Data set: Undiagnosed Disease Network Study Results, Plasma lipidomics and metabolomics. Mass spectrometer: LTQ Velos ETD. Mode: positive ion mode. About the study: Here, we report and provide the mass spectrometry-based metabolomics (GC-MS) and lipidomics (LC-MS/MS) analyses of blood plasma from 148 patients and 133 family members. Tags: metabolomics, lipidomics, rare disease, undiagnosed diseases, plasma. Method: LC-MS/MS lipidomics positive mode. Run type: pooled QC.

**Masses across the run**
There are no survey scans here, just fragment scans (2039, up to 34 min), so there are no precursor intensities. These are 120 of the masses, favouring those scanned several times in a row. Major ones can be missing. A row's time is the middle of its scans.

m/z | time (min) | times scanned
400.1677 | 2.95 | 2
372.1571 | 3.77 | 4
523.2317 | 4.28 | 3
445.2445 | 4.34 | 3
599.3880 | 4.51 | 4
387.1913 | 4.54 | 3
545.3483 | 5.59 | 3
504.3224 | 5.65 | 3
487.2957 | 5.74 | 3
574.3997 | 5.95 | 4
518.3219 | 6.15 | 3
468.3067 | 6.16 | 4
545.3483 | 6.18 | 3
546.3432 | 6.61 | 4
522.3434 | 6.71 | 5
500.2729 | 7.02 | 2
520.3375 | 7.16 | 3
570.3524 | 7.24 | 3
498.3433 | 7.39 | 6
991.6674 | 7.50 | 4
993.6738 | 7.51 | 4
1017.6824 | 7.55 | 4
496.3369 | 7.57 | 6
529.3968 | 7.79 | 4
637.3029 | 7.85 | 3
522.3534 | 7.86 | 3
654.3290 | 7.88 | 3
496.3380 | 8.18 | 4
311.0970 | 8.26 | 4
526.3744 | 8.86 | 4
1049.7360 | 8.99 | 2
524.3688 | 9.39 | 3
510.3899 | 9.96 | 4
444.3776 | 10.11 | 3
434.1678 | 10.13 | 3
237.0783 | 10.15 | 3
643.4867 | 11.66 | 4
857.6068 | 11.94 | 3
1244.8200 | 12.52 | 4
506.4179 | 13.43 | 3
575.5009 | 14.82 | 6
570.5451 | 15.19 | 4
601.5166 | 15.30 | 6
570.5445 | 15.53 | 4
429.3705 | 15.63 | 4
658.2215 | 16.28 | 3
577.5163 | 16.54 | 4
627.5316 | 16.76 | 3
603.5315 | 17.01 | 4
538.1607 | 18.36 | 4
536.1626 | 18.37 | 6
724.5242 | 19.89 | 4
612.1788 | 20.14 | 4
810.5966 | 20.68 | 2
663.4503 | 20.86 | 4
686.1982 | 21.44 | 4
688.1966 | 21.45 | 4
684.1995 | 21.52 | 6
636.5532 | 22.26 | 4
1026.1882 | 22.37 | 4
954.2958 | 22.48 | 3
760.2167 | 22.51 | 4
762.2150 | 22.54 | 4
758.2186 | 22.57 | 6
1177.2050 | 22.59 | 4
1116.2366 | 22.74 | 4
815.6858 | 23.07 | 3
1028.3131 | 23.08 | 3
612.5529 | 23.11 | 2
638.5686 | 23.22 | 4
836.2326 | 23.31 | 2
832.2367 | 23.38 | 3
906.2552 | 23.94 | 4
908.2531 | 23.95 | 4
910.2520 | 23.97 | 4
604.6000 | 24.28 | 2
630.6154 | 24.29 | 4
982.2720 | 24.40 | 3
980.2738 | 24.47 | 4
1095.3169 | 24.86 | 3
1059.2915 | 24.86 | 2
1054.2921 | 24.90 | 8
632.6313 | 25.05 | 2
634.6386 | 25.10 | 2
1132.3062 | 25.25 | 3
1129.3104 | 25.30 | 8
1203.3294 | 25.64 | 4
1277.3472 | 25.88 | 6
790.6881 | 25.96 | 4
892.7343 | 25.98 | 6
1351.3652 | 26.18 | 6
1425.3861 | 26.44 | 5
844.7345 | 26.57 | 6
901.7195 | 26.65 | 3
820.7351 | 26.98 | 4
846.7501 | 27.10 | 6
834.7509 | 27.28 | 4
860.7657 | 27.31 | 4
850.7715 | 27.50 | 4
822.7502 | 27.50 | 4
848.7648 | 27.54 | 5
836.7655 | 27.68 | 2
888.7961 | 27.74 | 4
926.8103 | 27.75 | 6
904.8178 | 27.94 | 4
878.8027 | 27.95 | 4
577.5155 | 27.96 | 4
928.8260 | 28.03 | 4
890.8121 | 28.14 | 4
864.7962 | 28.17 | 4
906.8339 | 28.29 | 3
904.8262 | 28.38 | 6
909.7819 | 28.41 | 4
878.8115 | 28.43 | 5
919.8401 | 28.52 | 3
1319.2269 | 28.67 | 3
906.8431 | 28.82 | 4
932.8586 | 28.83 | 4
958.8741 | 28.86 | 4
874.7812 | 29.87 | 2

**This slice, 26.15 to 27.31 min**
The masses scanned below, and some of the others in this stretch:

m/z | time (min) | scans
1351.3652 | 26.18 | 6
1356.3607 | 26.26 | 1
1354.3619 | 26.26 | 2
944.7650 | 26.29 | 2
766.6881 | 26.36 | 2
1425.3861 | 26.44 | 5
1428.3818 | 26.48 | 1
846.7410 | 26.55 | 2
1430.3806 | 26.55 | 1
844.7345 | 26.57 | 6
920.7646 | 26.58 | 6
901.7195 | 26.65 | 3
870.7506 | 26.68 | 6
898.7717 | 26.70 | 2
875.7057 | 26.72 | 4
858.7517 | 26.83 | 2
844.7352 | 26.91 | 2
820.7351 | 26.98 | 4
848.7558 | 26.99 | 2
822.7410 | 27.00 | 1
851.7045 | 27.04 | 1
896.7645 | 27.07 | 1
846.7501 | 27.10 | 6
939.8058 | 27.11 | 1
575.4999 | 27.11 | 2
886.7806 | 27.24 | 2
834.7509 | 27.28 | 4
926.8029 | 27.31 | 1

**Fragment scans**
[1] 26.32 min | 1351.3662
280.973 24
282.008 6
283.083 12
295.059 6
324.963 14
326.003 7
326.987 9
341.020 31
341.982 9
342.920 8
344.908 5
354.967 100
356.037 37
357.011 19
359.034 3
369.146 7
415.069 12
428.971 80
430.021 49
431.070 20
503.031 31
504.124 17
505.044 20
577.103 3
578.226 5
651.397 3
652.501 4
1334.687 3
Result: Likely siloxane background ion. A better scan would help confirm this. Estimated probability 0.93.

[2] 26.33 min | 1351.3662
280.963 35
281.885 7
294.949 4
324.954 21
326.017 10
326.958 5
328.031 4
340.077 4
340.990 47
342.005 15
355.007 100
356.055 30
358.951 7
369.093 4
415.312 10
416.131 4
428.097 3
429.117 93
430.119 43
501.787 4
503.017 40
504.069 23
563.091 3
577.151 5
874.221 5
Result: Likely siloxane background ion. A better scan would help confirm this. Estimated probability 0.93.

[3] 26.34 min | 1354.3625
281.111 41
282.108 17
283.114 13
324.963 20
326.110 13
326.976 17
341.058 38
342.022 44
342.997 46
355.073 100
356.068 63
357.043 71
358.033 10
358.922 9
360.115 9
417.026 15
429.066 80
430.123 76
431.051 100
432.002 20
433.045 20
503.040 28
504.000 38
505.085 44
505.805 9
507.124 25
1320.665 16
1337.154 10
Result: Likely siloxane background ion. A better scan would help confirm this. Estimated probability 0.93.

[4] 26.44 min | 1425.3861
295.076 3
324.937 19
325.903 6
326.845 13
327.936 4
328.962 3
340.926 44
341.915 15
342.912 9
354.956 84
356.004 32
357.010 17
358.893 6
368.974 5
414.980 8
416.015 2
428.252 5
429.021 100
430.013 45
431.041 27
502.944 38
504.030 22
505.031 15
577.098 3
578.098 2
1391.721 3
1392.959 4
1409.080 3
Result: Likely siloxane background ion. A better scan would help confirm this. Estimated probability 0.93.

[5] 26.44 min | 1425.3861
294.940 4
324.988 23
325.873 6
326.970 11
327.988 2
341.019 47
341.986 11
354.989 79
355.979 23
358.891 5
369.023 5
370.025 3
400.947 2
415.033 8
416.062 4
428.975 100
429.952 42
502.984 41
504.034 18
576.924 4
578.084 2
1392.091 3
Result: Likely siloxane background ion. A better scan would help confirm this. Estimated probability 0.93.

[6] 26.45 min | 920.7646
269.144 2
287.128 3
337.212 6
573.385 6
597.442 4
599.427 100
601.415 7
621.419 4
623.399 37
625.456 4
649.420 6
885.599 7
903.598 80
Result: Tentative composition C59H102NO6+. A better scan would help confirm this. Some main peaks are unassigned, so the spectrum may be mixed.

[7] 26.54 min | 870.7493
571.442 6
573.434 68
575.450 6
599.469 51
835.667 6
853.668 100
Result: Composition C55H100NO6+; not identified further. A better scan would help confirm this.

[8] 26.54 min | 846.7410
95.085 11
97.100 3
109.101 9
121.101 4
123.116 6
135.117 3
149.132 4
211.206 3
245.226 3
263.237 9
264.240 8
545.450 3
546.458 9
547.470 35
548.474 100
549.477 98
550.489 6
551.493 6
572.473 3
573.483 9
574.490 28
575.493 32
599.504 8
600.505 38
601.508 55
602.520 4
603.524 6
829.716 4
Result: Composition C53H98NO6+; not identified further. What was isolated is the M+2 isotope of that ion.

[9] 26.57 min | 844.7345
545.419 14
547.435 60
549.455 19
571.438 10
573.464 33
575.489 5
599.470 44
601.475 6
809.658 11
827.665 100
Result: Composition C53H98NO6+; not identified further. A better scan would help confirm this. Some main peaks are unassigned, so the spectrum may be mixed.

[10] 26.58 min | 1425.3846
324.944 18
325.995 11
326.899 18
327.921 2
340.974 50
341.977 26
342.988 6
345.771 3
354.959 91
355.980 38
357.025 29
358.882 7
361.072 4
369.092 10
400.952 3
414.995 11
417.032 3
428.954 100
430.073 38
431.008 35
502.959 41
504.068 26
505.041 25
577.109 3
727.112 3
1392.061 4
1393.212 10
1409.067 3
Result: Likely siloxane background ion. A better scan would help confirm this. Estimated probability 0.93.

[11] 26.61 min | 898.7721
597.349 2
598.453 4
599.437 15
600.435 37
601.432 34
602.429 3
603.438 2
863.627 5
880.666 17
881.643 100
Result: Tentative composition C57H102NO6+. What was isolated is the M+2 isotope of that ion.

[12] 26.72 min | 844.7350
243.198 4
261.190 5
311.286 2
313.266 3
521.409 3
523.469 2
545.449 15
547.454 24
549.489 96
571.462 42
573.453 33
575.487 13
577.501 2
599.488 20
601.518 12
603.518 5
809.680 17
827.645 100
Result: Composition C53H98NO6+; not identified further. A better scan would help confirm this.

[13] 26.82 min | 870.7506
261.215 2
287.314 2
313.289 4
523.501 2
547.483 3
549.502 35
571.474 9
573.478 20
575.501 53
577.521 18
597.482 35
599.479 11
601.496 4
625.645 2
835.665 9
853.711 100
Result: Composition C55H100NO6+; not identified further.

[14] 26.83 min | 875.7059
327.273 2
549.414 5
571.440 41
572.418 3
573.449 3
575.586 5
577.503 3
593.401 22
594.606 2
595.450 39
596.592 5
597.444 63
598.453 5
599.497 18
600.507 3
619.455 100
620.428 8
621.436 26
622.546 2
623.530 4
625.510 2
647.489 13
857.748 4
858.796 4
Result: Composition C55H96NaO6+; not identified further. A better scan would help confirm this.

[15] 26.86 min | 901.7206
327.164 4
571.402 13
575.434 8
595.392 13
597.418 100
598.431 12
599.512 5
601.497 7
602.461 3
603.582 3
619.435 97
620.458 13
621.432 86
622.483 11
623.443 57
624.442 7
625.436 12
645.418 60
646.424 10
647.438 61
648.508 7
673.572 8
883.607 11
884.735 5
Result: Composition C57H98NaO6+; not identified further. A better scan would help confirm this.

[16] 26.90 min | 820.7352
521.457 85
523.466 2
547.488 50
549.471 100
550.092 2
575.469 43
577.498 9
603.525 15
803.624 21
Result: Tentative composition C51H98NO6+. Estimated probability 0.89.

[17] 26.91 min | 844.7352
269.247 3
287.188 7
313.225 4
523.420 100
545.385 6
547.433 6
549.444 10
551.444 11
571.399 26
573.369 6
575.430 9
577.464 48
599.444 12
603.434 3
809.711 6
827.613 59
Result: Tentative composition C53H98NO6+. A better scan would help confirm this.

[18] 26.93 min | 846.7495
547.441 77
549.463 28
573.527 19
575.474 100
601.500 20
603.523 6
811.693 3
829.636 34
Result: Tentative composition C53H100NO6+. Some main peaks are unassigned, so the spectrum may be mixed.

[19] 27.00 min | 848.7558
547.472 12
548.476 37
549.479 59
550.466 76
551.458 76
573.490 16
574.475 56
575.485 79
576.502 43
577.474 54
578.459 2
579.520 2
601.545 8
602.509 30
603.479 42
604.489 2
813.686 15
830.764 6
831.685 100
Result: Tentative composition C53H100NO6+. What was isolated is the M+2 isotope of that ion.

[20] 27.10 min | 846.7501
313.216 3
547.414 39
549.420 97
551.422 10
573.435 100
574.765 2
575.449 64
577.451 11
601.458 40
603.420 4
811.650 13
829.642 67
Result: Tentative composition C53H100NO6+. Some main peaks are unassigned, so the spectrum may be mixed.

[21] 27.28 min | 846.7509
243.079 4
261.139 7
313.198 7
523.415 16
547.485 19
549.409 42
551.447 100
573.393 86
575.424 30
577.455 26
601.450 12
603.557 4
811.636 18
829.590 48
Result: Composition C53H100NO6+; not identified further. A better scan would help confirm this. Some main peaks are unassigned, so the spectrum may be mixed.

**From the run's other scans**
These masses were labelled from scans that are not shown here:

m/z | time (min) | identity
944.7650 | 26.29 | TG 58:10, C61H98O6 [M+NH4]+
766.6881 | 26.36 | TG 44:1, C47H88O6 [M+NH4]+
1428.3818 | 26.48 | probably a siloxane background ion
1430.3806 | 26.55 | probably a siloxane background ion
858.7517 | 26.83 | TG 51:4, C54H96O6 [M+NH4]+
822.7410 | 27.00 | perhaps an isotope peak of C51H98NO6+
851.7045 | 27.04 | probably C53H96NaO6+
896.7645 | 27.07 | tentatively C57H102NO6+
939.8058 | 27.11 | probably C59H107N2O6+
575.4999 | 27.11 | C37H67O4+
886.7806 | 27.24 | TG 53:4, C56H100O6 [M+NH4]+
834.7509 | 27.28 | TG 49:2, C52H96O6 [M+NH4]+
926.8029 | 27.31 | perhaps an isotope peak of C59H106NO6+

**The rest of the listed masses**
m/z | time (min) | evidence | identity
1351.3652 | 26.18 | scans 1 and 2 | probably a siloxane background ion
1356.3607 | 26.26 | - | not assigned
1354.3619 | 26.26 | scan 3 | probably a siloxane background ion
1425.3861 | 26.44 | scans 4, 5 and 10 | probably a siloxane background ion
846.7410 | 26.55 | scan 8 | perhaps an isotope peak of C53H98NO6+
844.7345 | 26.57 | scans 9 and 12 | probably C53H98NO6+ (the spectrum may be mixed)
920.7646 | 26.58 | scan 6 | tentatively C59H102NO6+ (the spectrum may be mixed)
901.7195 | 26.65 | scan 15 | probably C57H98NaO6+
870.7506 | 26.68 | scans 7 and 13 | probably C55H100NO6+
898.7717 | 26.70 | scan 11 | perhaps an isotope peak of C57H102NO6+
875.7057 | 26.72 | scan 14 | probably C55H96NaO6+
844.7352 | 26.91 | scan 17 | tentatively C53H98NO6+
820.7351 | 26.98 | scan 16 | tentatively C51H98NO6+
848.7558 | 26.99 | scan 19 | perhaps an isotope peak of C53H100NO6+
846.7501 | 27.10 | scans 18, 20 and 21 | tentatively C53H100NO6+ (the spectrum may be mixed)